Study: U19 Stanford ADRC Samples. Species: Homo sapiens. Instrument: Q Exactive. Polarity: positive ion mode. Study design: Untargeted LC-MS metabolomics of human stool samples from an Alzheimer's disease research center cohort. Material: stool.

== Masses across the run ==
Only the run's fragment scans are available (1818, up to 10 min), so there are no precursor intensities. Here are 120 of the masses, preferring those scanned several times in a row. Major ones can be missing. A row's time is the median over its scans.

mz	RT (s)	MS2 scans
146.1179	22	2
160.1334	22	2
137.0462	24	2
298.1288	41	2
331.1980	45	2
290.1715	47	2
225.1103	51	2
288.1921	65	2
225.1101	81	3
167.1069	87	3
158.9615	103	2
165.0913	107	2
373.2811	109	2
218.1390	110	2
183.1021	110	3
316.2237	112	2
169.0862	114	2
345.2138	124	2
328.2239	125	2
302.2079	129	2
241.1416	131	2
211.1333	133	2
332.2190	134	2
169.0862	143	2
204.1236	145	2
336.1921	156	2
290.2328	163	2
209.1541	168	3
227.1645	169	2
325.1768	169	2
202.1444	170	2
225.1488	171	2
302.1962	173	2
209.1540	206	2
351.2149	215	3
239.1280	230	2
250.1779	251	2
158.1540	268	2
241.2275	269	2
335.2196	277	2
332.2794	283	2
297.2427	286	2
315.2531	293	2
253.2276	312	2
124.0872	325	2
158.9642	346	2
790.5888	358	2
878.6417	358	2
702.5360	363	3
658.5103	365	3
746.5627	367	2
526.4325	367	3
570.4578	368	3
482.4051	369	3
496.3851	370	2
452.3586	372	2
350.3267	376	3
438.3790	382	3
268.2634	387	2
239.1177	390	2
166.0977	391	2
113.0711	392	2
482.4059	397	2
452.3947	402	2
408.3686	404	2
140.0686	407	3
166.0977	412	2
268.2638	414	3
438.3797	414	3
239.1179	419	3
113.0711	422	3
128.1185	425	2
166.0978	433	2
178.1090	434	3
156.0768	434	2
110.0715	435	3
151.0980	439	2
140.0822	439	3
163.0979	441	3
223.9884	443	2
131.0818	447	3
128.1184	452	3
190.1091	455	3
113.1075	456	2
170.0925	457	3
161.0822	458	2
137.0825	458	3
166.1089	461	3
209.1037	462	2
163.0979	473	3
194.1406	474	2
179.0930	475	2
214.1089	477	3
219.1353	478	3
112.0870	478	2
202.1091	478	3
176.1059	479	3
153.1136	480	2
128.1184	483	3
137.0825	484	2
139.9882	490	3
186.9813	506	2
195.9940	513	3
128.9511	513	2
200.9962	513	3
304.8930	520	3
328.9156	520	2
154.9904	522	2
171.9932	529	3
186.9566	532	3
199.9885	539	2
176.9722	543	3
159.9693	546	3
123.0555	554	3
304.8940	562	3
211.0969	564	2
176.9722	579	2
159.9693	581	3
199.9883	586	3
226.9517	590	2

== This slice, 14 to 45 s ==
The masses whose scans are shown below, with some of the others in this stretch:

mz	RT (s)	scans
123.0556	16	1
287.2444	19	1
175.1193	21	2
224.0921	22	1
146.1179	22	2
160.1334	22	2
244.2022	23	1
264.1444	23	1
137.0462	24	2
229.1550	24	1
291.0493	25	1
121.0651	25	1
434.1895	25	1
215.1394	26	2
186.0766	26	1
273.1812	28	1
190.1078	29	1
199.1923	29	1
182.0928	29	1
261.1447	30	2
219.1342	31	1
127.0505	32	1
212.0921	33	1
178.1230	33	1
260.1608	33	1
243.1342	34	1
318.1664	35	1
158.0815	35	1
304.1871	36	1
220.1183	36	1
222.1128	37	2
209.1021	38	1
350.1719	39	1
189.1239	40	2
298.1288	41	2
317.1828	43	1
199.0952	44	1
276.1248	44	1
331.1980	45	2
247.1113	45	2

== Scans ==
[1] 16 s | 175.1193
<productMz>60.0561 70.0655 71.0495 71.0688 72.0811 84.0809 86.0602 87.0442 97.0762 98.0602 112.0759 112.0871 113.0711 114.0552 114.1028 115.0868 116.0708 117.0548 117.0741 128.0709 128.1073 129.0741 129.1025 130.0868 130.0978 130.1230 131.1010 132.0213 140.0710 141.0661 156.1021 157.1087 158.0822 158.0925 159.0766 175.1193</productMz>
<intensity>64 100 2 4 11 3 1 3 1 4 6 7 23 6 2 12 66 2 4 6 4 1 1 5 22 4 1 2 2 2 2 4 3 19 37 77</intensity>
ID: Tentative: Arginine (C6H14N4O2, [M+H]+), N=C(N)NCCCC(N)C(=O)O, or a close isomer.
Assigned peaks:
- m/z 70.0655 C4H8N+
- m/z 71.0495 C4H7O+
- m/z 72.0811 C4H10N+
- m/z 97.0762 C5H9N2+
- m/z 98.0602 C5H8NO+
- m/z 112.0871 C5H10N3+
- m/z 113.0711 C5H9N2O+
- m/z 114.1028 C5H12N3+
- m/z 115.0868 C5H11N2O+
- m/z 116.0708 C5H10NO2+
- m/z 130.0978 C5H12N3O+
- m/z 157.1087 C6H13N4O+
- m/z 158.0925 C6H12N3O2+
- m/z 175.1193 C6H15N4O2+ (precursor)

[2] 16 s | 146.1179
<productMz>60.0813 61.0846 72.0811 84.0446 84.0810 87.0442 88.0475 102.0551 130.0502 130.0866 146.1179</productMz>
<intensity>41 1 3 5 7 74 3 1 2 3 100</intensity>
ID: Ion formula C7H16NO2+; adduct and structure open.
Assigned peaks:
- m/z 60.0813 C3H10N+
- m/z 84.0446 C4H6NO+
- m/z 84.0810 C5H10N+
- m/z 87.0442 C4H7O2+
- m/z 146.1179 C7H16NO2+ (precursor)

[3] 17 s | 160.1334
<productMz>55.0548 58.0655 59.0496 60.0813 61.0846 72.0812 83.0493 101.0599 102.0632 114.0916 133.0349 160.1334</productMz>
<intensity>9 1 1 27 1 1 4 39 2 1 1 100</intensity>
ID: Ion formula C8H18NO2+; adduct and structure open.
Assigned peaks:
- m/z 55.0548 C4H7+
- m/z 60.0813 C3H10N+
- m/z 83.0493 C5H7O+
- m/z 101.0599 C5H9O2+
- m/z 160.1334 C8H18NO2+ (precursor)

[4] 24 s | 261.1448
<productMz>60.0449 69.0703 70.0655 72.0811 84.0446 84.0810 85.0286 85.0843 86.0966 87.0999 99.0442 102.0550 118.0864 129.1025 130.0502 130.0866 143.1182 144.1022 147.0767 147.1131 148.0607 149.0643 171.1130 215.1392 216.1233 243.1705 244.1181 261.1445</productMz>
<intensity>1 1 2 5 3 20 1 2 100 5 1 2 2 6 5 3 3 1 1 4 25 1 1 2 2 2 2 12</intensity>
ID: [M+H]+ of Leu-Glu (C11H20N2O5); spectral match. CC(C)CC(N)C(=O)NC(CCC(=O)O)C(=O)O Isomers are not excluded.
Assigned peaks:
- m/z 60.0449 C2H6NO+
- m/z 69.0703 C5H9+
- m/z 70.0655 C4H8N+
- m/z 72.0811 C4H10N+
- m/z 84.0446 C4H6NO+
- m/z 84.0810 C5H10N+
- m/z 85.0286 C4H5O2+
- m/z 86.0966 C5H12N+
- m/z 102.0550 C4H8NO2+
- m/z 118.0864 C5H12NO2+
- m/z 129.1025 C6H13N2O+
- m/z 130.0502 C5H8NO3+
- m/z 130.0866 C6H12NO2+
- m/z 143.1182 C7H15N2O+
- m/z 147.0767 C5H11N2O3+
- m/z 147.1131 C6H15N2O2+
- m/z 148.0607 C5H10NO4+
- m/z 171.1130 C8H15N2O2+
- m/z 215.1392 C10H19N2O3+
- m/z 261.1445 C11H21N2O5+ (precursor)

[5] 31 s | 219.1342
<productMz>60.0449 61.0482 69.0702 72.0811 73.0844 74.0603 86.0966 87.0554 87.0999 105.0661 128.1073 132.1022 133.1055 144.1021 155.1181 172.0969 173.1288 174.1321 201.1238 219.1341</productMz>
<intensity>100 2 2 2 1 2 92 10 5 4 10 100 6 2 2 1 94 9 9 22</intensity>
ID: Serylleucine, C9H18N2O4, [M+H]+, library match (level 2). SMILES CC(C)CC(NC(=O)C(N)CO)C(=O)O Regioisomers cannot be ruled out by MS2.
Assigned peaks:
- m/z 60.0449 C2H6NO+
- m/z 69.0702 C5H9+
- m/z 72.0811 C4H10N+
- m/z 74.0603 C3H8NO+
- m/z 86.0966 C5H12N+
- m/z 87.0554 C3H7N2O+
- m/z 105.0661 C3H9N2O2+
- m/z 128.1073 C7H14NO+
- m/z 132.1022 C6H14NO2+
- m/z 144.1021 C7H14NO2+
- m/z 155.1181 C8H15N2O+
- m/z 172.0969 C8H14NO3+
- m/z 173.1288 C8H17N2O2+
- m/z 201.1238 C9H17N2O3+
- m/z 219.1341 C9H19N2O4+ (precursor)

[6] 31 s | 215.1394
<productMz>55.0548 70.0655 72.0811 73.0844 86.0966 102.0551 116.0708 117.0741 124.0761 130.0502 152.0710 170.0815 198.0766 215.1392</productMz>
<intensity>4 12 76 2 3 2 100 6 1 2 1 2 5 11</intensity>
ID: Valylproline, C10H18N2O3, [M+H]+, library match (level 2). SMILES CC(C)C(N)C(=O)N1CCCC1C(=O)O.
Assigned peaks:
- m/z 55.0548 C4H7+
- m/z 70.0655 C4H8N+ pyrrolinium (proline/pyrrolidine immonium)
- m/z 72.0811 C4H10N+ valine immonium
- m/z 86.0966 C5H12N+
- m/z 116.0708 C5H10NO2+ (piece *N1CCCC1C(=O)O)
- m/z 170.0815 C8H12NO3+
- m/z 215.1392 C10H19N2O3+ (precursor)

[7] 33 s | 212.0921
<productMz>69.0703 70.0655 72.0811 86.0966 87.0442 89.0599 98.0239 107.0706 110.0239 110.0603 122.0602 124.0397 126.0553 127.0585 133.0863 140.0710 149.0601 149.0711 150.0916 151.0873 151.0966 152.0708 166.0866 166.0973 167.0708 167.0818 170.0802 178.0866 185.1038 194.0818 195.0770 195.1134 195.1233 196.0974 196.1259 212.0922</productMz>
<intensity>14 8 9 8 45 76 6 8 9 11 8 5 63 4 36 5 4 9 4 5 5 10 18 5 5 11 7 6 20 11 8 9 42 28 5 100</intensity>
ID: Ion formula C10H14NO4+; adduct and structure open.
Assigned peaks:
- m/z 69.0703 C5H9+
- m/z 70.0655 C4H8N+
- m/z 72.0811 C4H10N+
- m/z 87.0442 C4H7O2+
- m/z 89.0599 C4H9O2+
- m/z 98.0239 C4H4NO2+
- m/z 107.0706 C4H11O3+
- m/z 110.0239 C5H4NO2+
- m/z 110.0603 C6H8NO+
- m/z 122.0602 C7H8NO+
- m/z 124.0397 C6H6NO2+
- m/z 126.0553 C6H8NO2+
- m/z 140.0710 C7H10NO2+
- m/z 149.0601 C9H9O2+
- m/z 150.0916 C9H12NO+
- m/z 152.0708 C8H10NO2+
- m/z 166.0866 C9H12NO2+
- m/z 167.0708 C9H11O3+
- m/z 194.0818 C10H12NO3+
- m/z 212.0922 C10H14NO4+ (precursor)

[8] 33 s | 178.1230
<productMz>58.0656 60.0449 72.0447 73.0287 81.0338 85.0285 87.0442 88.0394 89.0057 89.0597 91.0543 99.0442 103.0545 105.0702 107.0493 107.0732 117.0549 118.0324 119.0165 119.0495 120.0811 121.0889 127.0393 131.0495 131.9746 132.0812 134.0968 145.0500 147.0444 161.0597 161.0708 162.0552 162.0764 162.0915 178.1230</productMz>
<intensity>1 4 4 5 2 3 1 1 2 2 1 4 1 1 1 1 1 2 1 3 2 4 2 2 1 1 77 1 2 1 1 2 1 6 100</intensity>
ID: Ion formula C11H16NO+; adduct and structure open.
Assigned peaks:
- m/z 60.0449 C2H6NO+
- m/z 72.0447 C3H6NO+
- m/z 134.0968 C9H12N+
- m/z 162.0915 C10H12NO+
- m/z 178.1230 C11H16NO+ (precursor)

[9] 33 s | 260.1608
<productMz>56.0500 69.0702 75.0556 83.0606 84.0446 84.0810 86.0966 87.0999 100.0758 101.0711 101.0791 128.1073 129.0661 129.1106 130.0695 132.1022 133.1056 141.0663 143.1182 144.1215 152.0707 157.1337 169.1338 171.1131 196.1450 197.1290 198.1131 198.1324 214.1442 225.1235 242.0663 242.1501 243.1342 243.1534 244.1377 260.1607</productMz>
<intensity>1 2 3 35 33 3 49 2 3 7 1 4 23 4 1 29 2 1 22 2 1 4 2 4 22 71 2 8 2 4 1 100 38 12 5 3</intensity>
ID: Ion C11H22N3O4+, likely [M+H]+ of C11H21N3O4; structure open.
Structure candidates for C11H21N3O4 [M+H]+, most likely first:
- Gln-Ile, CCC(C)C(NC(=O)C(N)CCC(N)=O)C(=O)O, p=0.10
- Gln-Leu, CC(C)CC(NC(=O)C(N)CCC(N)=O)C(=O)O, p=0.06
- other, p=0.84
Assigned peaks:
- m/z 83.0606 C4H7N2+
- m/z 84.0446 C4H6NO+
- m/z 86.0966 C5H12N+
- m/z 101.0711 C4H9N2O+
- m/z 129.0661 C5H9N2O2+
- m/z 132.1022 C6H14NO2+
- m/z 143.1182 C7H15N2O+
- m/z 196.1450 C10H18N3O+
- m/z 197.1290 C10H17N2O2+
- m/z 225.1235 C11H17N2O3+
- m/z 242.1501 C11H20N3O3+
- m/z 243.1342 C11H19N2O4+
- m/z 260.1607 C11H22N3O4+ (precursor)

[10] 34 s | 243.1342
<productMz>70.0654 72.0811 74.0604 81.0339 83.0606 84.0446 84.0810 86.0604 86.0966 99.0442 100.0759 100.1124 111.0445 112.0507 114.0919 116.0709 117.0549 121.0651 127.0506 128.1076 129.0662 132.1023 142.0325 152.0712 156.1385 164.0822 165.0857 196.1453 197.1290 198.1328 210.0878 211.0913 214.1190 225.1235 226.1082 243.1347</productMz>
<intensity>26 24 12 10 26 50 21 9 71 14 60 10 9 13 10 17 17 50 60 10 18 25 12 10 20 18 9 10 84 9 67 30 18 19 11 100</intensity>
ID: Comes out with scan 9, and together they fit one molecule, C11H21N3O4, as [M+H]+ there and [M+H-NH3]+ here. So this ion is probably C11H19N2O4+.
Assigned peaks:
- m/z 70.0654 C4H8N+
- m/z 72.0811 C4H10N+
- m/z 74.0604 C3H8NO+
- m/z 81.0339 C5H5O+
- m/z 83.0606 C4H7N2+
- m/z 84.0446 C4H6NO+
- m/z 84.0810 C5H10N+
- m/z 86.0604 C4H8NO+
- m/z 86.0966 C5H12N+
- m/z 99.0442 C5H7O2+
- m/z 100.0759 C5H10NO+
- m/z 100.1124 C6H14N+
- m/z 111.0445 C6H7O2+
- m/z 114.0919 C6H12NO+
- m/z 116.0709 C5H10NO2+
- m/z 117.0549 C5H9O3+
- m/z 121.0651 C8H9O+
- m/z 127.0506 C5H7N2O2+
- m/z 128.1076 C7H14NO+
- m/z 129.0662 C5H9N2O2+
- m/z 132.1023 C6H14NO2+
- m/z 152.0712 C8H10NO2+
- m/z 156.1385 C9H18NO+
- m/z 197.1290 C10H17N2O2+
- m/z 225.1235 C11H17N2O3+
- m/z 226.1082 C11H16NO4+
- m/z 243.1347 C11H19N2O4+ (precursor)

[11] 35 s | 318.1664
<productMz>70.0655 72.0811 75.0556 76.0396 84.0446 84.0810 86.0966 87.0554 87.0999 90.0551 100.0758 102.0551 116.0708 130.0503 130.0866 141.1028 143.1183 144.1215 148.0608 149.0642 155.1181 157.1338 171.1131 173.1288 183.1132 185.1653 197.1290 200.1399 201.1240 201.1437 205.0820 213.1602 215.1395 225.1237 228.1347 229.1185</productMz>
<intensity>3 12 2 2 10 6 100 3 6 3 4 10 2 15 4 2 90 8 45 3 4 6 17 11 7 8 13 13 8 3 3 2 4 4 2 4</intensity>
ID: Ion C13H24N3O6+, likely [M+H]+ of C13H23N3O6; structure open.
Assigned peaks:
- m/z 72.0811 C4H10N+
- m/z 84.0446 C4H6NO+
- m/z 84.0810 C5H10N+
- m/z 86.0966 C5H12N+
- m/z 102.0551 C4H8NO2+
- m/z 130.0503 C5H8NO3+
- m/z 143.1183 C7H15N2O+
- m/z 148.0608 C5H10NO4+
- m/z 157.1338 C8H17N2O+
- m/z 171.1131 C8H15N2O2+
- m/z 173.1288 C8H17N2O2+
- m/z 183.1132 C9H15N2O2+
- m/z 185.1653 C10H21N2O+
- m/z 197.1290 C10H17N2O2+
- m/z 200.1399 C9H18N3O2+
- m/z 201.1240 C9H17N2O3+
- m/z 215.1395 C10H19N2O3+
- m/z 225.1237 C11H17N2O3+
- m/z 229.1185 C10H17N2O4+

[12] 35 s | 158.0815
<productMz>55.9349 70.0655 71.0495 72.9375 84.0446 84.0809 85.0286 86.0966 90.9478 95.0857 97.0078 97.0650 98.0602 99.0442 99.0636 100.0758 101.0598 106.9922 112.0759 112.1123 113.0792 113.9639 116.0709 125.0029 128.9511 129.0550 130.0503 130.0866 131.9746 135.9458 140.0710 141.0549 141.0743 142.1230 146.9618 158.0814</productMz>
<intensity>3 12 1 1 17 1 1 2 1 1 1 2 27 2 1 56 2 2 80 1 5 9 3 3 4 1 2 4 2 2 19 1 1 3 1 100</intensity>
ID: Ion C7H12NO3+, likely [M+H]+ of C7H11NO3; structure open.
Structure candidates for C7H11NO3 [M+H]+, most likely first:
- 1-ethyl-5-oxopyrrolidine-2-carboxylic acid, CCN1C(=O)CCC1C(=O)O, p=0.16
- N-acetylproline, CC(=O)N1CCCC1C(=O)O, p=0.03
- other, p=0.81
Assigned peaks:
- m/z 70.0655 C4H8N+
- m/z 84.0446 C4H6NO+
- m/z 98.0602 C5H8NO+
- m/z 100.0758 C5H10NO+
- m/z 112.0759 C6H10NO+
- m/z 130.0866 C6H12NO2+
- m/z 140.0710 C7H10NO2+
- m/z 158.0814 C7H12NO3+ (precursor)

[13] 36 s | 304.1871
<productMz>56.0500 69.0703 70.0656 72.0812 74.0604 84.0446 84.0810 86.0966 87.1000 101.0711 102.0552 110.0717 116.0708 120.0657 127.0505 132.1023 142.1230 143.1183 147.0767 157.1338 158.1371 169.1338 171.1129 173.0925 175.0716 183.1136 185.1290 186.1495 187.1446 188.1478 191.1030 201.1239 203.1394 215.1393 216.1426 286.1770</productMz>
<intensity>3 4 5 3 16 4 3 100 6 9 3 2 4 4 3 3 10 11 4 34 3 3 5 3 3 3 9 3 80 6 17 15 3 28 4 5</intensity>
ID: Ion C13H26N3O5+, likely [M+H]+ of C13H25N3O5; structure open.
Structure candidates for C13H25N3O5 [M+H]+, most likely first:
- Leu-Ala-Thr, CC(C)CC(N)C(=O)NC(C)C(=O)NC(C(=O)O)C(C)O, p=0.11
- other, p=0.89
Assigned peaks:
- m/z 70.0656 C4H8N+
- m/z 74.0604 C3H8NO+
- m/z 86.0966 C5H12N+
- m/z 101.0711 C4H9N2O+
- m/z 120.0657 C4H10NO3+
- m/z 142.1230 C8H16NO+
- m/z 143.1183 C7H15N2O+
- m/z 157.1338 C8H17N2O+
- m/z 171.1129 C8H15N2O2+
- m/z 185.1290 C9H17N2O2+
- m/z 187.1446 C9H19N2O2+
- m/z 191.1030 C7H15N2O4+
- m/z 201.1239 C9H17N2O3+
- m/z 215.1393 C10H19N2O3+
- m/z 286.1770 C13H24N3O4+

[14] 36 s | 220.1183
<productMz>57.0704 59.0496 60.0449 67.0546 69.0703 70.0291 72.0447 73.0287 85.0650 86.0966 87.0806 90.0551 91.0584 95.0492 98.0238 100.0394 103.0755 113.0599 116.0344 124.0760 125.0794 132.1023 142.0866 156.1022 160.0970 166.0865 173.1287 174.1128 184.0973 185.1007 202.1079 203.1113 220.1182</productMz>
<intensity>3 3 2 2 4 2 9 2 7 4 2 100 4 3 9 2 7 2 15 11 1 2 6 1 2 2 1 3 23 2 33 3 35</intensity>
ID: [M+H]+ of pantothenic acid (C9H17NO5); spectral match. CC(C)(CO)C(O)C(=O)NCCC(=O)O.
Assigned peaks:
- m/z 57.0704 C4H9+
- m/z 59.0496 C3H7O+
- m/z 67.0546 C5H7+
- m/z 69.0703 C5H9+
- m/z 70.0291 C3H4NO+
- m/z 72.0447 C3H6NO+
- m/z 73.0287 C3H5O2+
- m/z 85.0650 C5H9O+
- m/z 86.0966 C5H12N+
- m/z 87.0806 C5H11O+
- m/z 90.0551 C3H8NO2+
- m/z 95.0492 C6H7O+
- m/z 98.0238 C4H4NO2+
- m/z 100.0394 C4H6NO2+
- m/z 103.0755 C5H11O2+ (piece *C(O)C(C)(C)CO)
- m/z 113.0599 C6H9O2+
- m/z 116.0344 C4H6NO3+ (piece *C(=O)NCCC(=O)O)
- m/z 124.0760 C7H10NO+
- m/z 142.0866 C7H12NO2+
- m/z 156.1022 C8H14NO2+
- m/z 160.0970 C7H14NO3+ (piece *CNC(=O)C(O)C(C)(C)CO)
- m/z 166.0865 C9H12NO2+
- m/z 174.1128 C8H16NO3+
- m/z 184.0973 C9H14NO3+
- m/z 202.1079 C9H16NO4+
- m/z 220.1182 C9H18NO5+ (precursor)

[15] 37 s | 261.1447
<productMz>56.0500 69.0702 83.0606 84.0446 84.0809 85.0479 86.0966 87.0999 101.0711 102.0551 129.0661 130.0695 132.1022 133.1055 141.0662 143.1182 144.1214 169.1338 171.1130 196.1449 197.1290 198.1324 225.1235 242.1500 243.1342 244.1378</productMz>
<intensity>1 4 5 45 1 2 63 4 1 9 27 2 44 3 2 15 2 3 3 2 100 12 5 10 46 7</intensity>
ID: Ion C11H21N2O5+, likely [M+H]+ of C11H20N2O5; structure open.
Structure candidates for C11H20N2O5 [M+H]+, most likely first:
- glutamylisoleucine, CCC(C)C(NC(=O)C(N)CCC(=O)O)C(=O)O, p=0.43
- Glu-Leu, CC(C)CC(NC(=O)C(N)CCC(=O)O)C(=O)O, p=0.03
- gamma-Glu-Ile, CCC(C)C(NC(=O)CCC(N)C(=O)O)C(=O)O, p=0.03
- other, p=0.51
Assigned peaks:
- m/z 83.0606 C4H7N2+
- m/z 84.0446 C4H6NO+
- m/z 86.0966 C5H12N+
- m/z 102.0551 C4H8NO2+
- m/z 129.0661 C5H9N2O2+
- m/z 132.1022 C6H14NO2+
- m/z 143.1182 C7H15N2O+
- m/z 197.1290 C10H17N2O2+
- m/z 225.1235 C11H17N2O3+
- m/z 243.1342 C11H19N2O4+

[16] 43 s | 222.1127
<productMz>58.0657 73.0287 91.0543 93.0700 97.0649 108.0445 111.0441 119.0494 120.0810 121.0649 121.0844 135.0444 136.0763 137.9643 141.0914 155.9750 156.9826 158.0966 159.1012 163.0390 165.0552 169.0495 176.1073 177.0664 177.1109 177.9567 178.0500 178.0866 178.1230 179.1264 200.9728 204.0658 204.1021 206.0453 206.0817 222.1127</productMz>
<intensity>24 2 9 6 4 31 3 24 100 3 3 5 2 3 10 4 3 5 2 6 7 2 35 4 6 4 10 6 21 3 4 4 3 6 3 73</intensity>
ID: Ion C12H16NO3+, likely [M+H]+ of C12H15NO3; structure open.
Assigned peaks:
- m/z 58.0657 C3H8N+
- m/z 91.0543 C7H7+
- m/z 93.0700 C7H9+
- m/z 97.0649 C6H9O+
- m/z 108.0445 C6H6NO+
- m/z 119.0494 C8H7O+
- m/z 120.0810 C8H10N+
- m/z 135.0444 C8H7O2+
- m/z 141.0914 C8H13O2+
- m/z 158.0966 C11H12N+
- m/z 163.0390 C9H7O3+
- m/z 165.0552 C9H9O3+
- m/z 176.1073 C11H14NO+
- m/z 178.0500 C9H8NO3+
- m/z 178.0866 C10H12NO2+
- m/z 178.1230 C11H16NO+
- m/z 222.1127 C12H16NO3+ (precursor)

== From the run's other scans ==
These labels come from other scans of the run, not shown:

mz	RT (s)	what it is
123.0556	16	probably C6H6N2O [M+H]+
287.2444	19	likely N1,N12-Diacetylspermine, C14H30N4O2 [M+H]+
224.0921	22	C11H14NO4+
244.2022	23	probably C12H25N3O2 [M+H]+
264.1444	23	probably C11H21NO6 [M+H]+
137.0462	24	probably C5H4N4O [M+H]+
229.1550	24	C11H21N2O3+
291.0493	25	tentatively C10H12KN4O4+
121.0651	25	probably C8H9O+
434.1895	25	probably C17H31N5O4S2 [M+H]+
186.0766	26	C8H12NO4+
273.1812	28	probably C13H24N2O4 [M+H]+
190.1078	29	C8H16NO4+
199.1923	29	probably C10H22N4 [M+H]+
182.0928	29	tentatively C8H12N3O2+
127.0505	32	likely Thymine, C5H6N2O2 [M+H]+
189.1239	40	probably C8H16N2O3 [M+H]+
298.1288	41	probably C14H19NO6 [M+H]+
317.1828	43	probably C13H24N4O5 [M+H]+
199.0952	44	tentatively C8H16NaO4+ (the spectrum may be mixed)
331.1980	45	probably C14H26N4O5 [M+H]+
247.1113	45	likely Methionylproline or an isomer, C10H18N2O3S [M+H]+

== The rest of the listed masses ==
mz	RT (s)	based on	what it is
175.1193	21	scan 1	tentatively Arginine or an isomer, C6H14N4O2 [M+H]+
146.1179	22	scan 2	C7H16NO2+
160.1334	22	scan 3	C8H18NO2+
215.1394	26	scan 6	putatively Valylproline, C10H18N2O3 [M+H]+
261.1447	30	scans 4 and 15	putatively Leu-Glu or an isomer, C11H20N2O5 [M+H]+
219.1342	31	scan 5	putatively Serylleucine or an isomer, C9H18N2O4 [M+H]+
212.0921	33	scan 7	C10H14NO4+
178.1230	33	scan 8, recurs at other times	C11H16NO+ (perhaps background, or a peak's tail)
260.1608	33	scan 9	probably C11H21N3O4 [M+H]+
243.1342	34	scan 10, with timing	probably [M+H-NH3]+ of the molecule that gives 260.1608 (C11H21N3O4)
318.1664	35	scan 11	probably C13H23N3O6 [M+H]+
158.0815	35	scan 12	probably C7H11NO3 [M+H]+
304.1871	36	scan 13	probably C13H25N3O5 [M+H]+
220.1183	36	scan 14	putatively pantothenic acid, C9H17NO5 [M+H]+
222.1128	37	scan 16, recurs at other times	probably C12H15NO3 [M+H]+ (perhaps background, or a peak's tail)
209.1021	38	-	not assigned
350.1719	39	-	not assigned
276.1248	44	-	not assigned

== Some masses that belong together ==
- At 33 s, 2 masses probably come from one molecule, C11H21N3O4: 260.1608 [M+H]+ and 243.1342 [M+H-NH3]+.